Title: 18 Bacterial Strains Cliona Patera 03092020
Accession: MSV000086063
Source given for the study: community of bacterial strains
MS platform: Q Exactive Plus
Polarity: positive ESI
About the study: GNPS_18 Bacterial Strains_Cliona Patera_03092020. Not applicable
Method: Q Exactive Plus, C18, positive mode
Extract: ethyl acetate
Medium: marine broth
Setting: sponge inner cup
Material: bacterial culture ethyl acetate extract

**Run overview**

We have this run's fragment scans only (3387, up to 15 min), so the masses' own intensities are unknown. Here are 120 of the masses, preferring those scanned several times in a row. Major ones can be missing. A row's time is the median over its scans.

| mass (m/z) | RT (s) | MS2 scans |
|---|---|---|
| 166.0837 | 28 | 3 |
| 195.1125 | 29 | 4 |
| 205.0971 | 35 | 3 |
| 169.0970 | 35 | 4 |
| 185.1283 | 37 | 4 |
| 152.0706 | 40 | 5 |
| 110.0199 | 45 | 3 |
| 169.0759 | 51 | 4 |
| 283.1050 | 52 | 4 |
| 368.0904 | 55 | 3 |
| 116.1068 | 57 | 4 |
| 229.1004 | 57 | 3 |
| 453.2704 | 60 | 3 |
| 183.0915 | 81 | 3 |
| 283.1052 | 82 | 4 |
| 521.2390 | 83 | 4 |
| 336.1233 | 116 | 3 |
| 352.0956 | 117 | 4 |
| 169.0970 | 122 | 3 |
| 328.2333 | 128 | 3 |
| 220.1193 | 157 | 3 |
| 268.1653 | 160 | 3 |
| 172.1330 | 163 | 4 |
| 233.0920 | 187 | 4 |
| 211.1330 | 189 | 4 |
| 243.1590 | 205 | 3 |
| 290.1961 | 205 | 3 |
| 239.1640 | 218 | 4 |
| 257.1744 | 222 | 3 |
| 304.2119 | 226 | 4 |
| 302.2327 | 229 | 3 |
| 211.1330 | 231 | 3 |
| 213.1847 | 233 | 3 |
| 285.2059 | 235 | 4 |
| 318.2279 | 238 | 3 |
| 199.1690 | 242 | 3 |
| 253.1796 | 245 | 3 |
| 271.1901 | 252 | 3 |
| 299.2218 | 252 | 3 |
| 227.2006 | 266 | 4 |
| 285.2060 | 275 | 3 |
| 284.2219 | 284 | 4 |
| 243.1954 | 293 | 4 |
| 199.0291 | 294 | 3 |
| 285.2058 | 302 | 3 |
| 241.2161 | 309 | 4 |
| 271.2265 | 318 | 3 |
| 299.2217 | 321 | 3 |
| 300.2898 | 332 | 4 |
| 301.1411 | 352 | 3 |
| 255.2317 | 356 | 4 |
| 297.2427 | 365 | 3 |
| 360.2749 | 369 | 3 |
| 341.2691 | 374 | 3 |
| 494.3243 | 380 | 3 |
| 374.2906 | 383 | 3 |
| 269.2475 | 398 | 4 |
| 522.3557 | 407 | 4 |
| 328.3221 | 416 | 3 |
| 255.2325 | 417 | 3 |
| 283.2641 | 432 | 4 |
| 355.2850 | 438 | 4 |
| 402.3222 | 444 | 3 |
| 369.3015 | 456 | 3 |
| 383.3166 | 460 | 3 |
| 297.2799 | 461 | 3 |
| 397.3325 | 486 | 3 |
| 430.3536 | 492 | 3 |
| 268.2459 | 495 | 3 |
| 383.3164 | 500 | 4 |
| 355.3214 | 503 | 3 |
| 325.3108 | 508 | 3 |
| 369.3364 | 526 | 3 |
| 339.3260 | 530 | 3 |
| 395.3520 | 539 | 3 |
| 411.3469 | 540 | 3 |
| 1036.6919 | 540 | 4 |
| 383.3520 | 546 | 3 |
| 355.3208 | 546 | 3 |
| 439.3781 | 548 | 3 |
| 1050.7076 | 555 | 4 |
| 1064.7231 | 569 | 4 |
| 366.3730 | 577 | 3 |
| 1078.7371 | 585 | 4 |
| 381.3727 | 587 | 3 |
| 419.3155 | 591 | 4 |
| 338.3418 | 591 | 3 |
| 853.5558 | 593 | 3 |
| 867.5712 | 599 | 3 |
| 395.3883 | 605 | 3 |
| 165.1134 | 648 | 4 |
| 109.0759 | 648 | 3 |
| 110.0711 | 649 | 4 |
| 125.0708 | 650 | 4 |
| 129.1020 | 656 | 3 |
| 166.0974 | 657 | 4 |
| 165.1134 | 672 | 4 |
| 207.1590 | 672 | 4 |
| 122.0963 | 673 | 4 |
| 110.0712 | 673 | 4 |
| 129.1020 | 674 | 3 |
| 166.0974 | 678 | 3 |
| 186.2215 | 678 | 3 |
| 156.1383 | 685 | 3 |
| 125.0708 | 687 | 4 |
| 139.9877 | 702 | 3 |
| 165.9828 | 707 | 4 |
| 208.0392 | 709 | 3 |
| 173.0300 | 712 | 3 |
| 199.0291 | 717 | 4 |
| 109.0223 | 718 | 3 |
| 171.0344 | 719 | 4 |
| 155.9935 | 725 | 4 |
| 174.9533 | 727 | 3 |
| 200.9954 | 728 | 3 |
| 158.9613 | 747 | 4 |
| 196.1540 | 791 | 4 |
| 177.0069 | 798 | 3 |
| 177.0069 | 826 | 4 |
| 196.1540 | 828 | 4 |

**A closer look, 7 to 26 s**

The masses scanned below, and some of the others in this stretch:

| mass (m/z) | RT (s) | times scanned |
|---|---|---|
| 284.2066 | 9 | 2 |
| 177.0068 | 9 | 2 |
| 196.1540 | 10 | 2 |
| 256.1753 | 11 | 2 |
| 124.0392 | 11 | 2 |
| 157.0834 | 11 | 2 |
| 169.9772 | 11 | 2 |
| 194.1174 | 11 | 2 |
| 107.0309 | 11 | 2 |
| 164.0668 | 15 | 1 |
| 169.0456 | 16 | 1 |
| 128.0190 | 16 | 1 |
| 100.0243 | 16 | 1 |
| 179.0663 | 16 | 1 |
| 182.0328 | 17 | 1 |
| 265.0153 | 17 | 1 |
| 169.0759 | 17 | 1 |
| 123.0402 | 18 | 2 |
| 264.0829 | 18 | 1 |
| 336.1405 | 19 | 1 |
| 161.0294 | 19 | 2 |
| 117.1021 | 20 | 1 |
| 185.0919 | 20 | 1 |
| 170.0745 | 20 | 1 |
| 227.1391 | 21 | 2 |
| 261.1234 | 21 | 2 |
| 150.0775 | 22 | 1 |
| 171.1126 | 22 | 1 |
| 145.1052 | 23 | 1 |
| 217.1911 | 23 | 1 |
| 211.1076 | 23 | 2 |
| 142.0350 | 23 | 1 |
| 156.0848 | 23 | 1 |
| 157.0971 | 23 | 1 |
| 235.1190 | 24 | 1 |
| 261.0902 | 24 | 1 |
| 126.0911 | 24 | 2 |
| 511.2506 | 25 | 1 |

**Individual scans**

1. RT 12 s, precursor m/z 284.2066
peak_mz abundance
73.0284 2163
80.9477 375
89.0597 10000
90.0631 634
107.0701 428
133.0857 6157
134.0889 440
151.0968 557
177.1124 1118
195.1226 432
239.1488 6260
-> C12H30NO6+; most likely C12H26O6 as [M+NH4]+. No structure assigned. Likely class: Organooxygen compounds.
Peak assignments:
  73.0284: C3H5O2+
  89.0597: C4H9O2+
  107.0701: C4H11O3+ loss of C8H19NO3
  133.0857: C6H13O3+
  151.0968: C6H15O4+ loss of C6H15NO2
  195.1226: C8H19O5+ loss of C4H11NO
  239.1488: C10H23O6+ loss of C2H7N
Ranked candidates for C12H26O6 [M+NH4]+:
  0.34 3,6,9,12,15-Pentaoxaheptadecan-1-ol, CCOCCOCCOCCOCCOCCO
  0.66 something else

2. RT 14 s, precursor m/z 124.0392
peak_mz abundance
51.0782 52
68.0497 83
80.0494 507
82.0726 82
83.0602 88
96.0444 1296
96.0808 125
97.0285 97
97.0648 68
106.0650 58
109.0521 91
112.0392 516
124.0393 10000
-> The ion is C6H6NO2+.
Peak assignments:
  68.0497: C4H6N+ loss of C2O2
  80.0494: C5H6N+ loss of CO2
  96.0444: C5H6NO+ loss of CO
  97.0285: C5H5O2+ loss of HCN
  124.0393: precursor

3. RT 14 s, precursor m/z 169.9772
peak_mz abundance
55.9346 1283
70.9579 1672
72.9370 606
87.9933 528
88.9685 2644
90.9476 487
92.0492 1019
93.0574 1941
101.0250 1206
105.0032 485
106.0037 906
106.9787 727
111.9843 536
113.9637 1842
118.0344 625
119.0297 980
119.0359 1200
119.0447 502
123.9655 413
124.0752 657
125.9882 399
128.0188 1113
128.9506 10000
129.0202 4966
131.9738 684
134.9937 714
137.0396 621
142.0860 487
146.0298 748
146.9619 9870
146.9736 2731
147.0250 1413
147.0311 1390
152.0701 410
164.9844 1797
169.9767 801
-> Likely inorganic or metal-containing ion. This scan alone may not settle the call.

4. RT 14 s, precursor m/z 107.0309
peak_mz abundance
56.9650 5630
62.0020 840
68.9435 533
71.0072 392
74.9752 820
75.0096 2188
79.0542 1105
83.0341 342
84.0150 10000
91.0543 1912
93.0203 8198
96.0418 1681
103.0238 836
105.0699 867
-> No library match. Formula: undetermined.

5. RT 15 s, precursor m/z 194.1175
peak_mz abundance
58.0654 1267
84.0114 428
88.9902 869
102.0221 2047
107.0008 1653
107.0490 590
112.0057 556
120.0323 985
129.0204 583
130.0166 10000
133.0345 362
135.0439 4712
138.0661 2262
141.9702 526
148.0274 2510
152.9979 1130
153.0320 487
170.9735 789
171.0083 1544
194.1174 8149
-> Ion formula probably C11H16NO2+.

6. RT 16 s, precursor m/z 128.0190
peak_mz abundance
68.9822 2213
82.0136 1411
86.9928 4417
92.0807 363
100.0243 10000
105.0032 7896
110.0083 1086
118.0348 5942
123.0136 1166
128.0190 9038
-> Reads as magnesium adduct ion (MgC3H6NO3+).

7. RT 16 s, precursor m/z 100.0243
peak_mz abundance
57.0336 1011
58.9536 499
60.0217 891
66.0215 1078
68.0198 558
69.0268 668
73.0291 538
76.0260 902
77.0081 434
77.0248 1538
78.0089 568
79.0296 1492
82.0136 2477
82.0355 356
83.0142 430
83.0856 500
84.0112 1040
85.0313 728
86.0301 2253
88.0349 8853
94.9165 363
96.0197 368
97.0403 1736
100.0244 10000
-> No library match. Formula: undetermined. Losses from the precursor: H2O to 82.0136.

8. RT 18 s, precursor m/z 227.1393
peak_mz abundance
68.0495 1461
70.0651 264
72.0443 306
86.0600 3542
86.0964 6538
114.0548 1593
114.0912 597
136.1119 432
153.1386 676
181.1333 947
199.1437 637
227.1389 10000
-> Neutral formula C11H18N2O3 ([M+H]+); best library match cyclo(L-Leu-L-4-Hyp), SMILES CC(C)CC1NC(=O)C2CC(O)CN2C1=O. A positional isomer or stereoisomer could give the same spectrum. Class: Organic acids and derivatives / Carboxylic acids and derivatives.
Peak assignments:
  68.0495: C4H6N+ loss of C7H13NO3
  86.0600: C4H8NO+ loss of C7H11NO2
  86.0964: C5H12N+ loss of C6H7NO3
  114.0548: C5H8NO2+ loss of C6H11NO
  114.0912: C6H12NO+ loss of C5H7NO2
  136.1119: C9H14N+ loss of C2H5NO3
  153.1386: C9H17N2+ loss of C2H2O3
  181.1333: C10H17N2O+ loss of CH2O2
  199.1437: C10H19N2O2+ loss of CO
  227.1389: precursor

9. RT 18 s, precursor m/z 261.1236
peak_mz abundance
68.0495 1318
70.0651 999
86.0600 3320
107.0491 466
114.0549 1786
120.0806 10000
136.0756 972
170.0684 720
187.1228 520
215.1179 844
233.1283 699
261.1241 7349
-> C14H17N2O3+; most likely C14H16N2O3 as [M+H]+. No structure assigned.
Peak assignments:
  68.0495: C4H6N+ loss of C10H11NO3
  70.0651: C4H8N+ loss of C10H9NO3
  86.0600: C4H8NO+ loss of C10H9NO2
  107.0491: C7H7O+ loss of C7H10N2O2
  114.0549: C5H8NO2+ loss of C9H9NO
  120.0806: C8H10N+ loss of C6H7NO3
  136.0756: C8H10NO+ loss of C6H7NO2
  187.1228: C12H15N2+ loss of C2H2O3
  215.1179: C13H15N2O+ loss of CH2O2
  233.1283: C13H17N2O2+ loss of CO
  261.1241: precursor

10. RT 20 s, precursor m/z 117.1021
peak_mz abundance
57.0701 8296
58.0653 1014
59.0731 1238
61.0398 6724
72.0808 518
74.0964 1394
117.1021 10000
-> C5H13N2O+; most likely C5H12N2O as [M+H]+. No structure assigned.
Peak assignments:
  57.0701: C4H9+ loss of CH4N2O
  58.0653: C3H8N+ loss of C2H5NO
  72.0808: C4H10N+ loss of CH3NO
  74.0964: C4H12N+ loss of HNCO
  117.1021: precursor
Ranked candidates for C5H12N2O [M+H]+:
  0.17 2-methylpropylurea, CC(C)CNC(N)=O
  0.83 something else

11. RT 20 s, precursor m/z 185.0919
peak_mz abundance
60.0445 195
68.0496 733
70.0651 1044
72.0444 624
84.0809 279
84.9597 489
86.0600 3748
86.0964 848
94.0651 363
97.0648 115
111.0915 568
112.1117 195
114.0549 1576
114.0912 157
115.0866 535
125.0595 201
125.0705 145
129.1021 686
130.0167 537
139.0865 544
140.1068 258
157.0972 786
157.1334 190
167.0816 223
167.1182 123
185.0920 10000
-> The ion is C8H13N2O3+. Likely class: Carboxylic acids and derivatives.
Peak assignments:
  60.0445: C2H6NO+ loss of C6H7NO2
  68.0496: C4H6N+ loss of C4H7NO3
  70.0651: C4H8N+ loss of C4H5NO3
  72.0444: C3H6NO+ loss of C5H7NO2
  84.0809: C5H10N+ loss of C3H3NO3
  86.0600: C4H8NO+ loss of C4H5NO2
  86.0964: C5H12N+ loss of C3HNO3
  94.0651: C6H8N+ loss of C2H5NO3
  111.0915: C6H11N2+ loss of C2H2O3
  114.0549: C5H8NO2+ loss of C3H5NO
  114.0912: C6H12NO+ loss of C2HNO2
  115.0866: C5H11N2O+ loss of C3H2O2
  125.0595: C7H9O2+ loss of CH4N2O
  129.1021: C6H13N2O+ loss of C2O2
  139.0865: C7H11N2O+ loss of CH2O2
  157.0972: C7H13N2O2+ loss of CO
  167.0816: C8H11N2O2+ loss of H2O
  185.0920: precursor
Ranked candidates for C8H12N2O3 [M+H]+:
  0.23 S,R,R-cyclo(Ala, OHPro), CC1N=C(O)C2CC(O)CN2C1=O
  0.04 O=C1NC(CO)C(=O)N2CCCC12
  0.73 something else

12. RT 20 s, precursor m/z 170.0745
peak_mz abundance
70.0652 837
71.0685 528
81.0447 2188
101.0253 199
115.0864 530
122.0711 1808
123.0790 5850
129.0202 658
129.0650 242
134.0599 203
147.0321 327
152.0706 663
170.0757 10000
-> Ion formula probably C7H12N3S+. The call may need more than this one scan.
Peak assignments:
  70.0652: C4H8N+ loss of C3H4N2S
  81.0447: C4H5N2+ loss of C3H7NS
  122.0711: C6H8N3+ loss of CH4S
  123.0790: C6H9N3+•
  170.0757: precursor
Ranked candidates for C7H11N3S [M+H]+:
  0.34 2-methyl-5-(methylsulfanylmethyl)pyrimidin-4-amine, CSCc1cnc(C)nc1N
  0.66 something else

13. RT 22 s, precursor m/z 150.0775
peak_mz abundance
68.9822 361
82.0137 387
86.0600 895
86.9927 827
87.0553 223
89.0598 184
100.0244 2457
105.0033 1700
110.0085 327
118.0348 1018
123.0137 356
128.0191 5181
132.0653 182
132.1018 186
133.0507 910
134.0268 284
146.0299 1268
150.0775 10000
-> Ion formula probably C6H8N5+. Some main peaks are unassigned, so the spectrum may be mixed.

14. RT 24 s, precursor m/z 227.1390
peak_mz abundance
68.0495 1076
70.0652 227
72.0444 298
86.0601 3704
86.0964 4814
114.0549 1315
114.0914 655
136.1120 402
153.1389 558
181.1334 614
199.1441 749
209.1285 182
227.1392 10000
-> [M+H]+, C11H18N2O3, CC(C)CC1NC(=O)C2CC(O)CN2C1=O, cyclo(L-Leu-L-4-Hyp) [level 2] A positional isomer or stereoisomer could give the same spectrum.
Peak assignments:
  68.0495: C4H6N+ loss of C7H13NO3
  86.0601: C4H8NO+ loss of C7H11NO2
  86.0964: C5H12N+ loss of C6H7NO3
  114.0549: C5H8NO2+ loss of C6H11NO
  114.0914: C6H12NO+ loss of C5H7NO2
  136.1120: C9H14N+ loss of C2H5NO3
  153.1389: C9H17N2+ loss of C2H2O3
  181.1334: C10H17N2O+ loss of CH2O2
  199.1441: C10H19N2O2+ loss of CO
  227.1392: precursor

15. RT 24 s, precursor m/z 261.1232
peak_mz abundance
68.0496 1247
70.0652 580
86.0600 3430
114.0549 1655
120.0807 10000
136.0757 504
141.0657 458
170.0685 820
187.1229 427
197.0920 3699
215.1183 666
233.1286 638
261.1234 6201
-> Formula C14H16N2O3, ion [M+H]+. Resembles cyclo(Phe-4-Hyp) (O=C1NC(Cc2ccccc2)C(=O)N2CC(O)CC12) but not peak for peak; possibly an isomer. Ambiguous: cyclo(-L-Phe-D-6-Hyp) (O=C1C(Cc2ccccc2)NC(=O)C2(O)CCCN12) fits too. Compound class: Organic acids and derivatives > Carboxylic acids and derivatives.
Peak assignments:
  68.0496: C4H6N+ loss of C10H11NO3
  70.0652: C4H8N+ loss of C10H9NO3
  86.0600: C4H8NO+ loss of C10H9NO2
  114.0549: C5H8NO2+ loss of C9H9NO
  120.0807: C8H10N+ loss of C6H7NO3
  141.0657: C6H9N2O2+ loss of C8H8O
  187.1229: C12H15N2+ loss of C2H2O3
  215.1183: C13H15N2O+ loss of CH2O2
  261.1234: precursor

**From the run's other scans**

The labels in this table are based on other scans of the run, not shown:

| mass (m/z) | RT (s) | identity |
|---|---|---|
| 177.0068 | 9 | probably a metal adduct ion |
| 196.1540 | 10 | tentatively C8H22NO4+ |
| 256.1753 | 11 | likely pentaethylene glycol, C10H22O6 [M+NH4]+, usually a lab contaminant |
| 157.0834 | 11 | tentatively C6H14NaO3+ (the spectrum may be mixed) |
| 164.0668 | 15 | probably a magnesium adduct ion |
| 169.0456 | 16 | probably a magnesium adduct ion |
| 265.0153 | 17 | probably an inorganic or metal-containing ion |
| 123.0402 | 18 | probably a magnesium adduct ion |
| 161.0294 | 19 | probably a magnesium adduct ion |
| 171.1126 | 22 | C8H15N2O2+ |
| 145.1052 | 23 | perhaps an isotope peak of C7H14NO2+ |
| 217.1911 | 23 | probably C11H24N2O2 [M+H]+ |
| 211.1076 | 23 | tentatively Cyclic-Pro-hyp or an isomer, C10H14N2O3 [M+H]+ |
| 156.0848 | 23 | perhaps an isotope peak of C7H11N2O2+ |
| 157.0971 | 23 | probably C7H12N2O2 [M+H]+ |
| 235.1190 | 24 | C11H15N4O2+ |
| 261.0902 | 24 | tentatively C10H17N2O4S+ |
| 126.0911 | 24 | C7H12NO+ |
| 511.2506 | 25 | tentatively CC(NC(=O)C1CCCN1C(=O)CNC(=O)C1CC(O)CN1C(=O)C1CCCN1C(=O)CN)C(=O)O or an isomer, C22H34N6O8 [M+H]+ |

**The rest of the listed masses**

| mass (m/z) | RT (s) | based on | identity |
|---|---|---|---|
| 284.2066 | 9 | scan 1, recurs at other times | probably C12H26O6 [M+NH4]+ (perhaps background, or a peak's tail) |
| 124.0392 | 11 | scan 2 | C6H6NO2+ |
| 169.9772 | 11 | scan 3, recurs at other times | probably an inorganic or metal-containing ion (perhaps background, or a peak's tail) |
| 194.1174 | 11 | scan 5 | tentatively C11H16NO2+ |
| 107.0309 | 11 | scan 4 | no label |
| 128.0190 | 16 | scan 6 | probably a magnesium adduct ion |
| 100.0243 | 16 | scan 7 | no label |
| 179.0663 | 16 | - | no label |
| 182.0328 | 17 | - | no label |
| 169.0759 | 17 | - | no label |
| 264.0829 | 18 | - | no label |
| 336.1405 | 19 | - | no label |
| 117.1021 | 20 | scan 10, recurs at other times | probably C5H12N2O [M+H]+ (perhaps background, or a peak's tail) |
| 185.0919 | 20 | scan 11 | C8H13N2O3+ |
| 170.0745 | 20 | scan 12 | tentatively C7H12N3S+ |
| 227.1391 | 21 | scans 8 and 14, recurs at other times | putatively cyclo(L-Leu-L-4-Hyp) or an isomer, C11H18N2O3 [M+H]+ (perhaps background, or a peak's tail) |
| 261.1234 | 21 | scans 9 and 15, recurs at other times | tentatively cyclo(Phe-4-Hyp) or an isomer, C14H16N2O3 [M+H]+ (perhaps background, or a peak's tail) |
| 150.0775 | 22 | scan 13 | tentatively C6H8N5+ (the spectrum may be mixed) |
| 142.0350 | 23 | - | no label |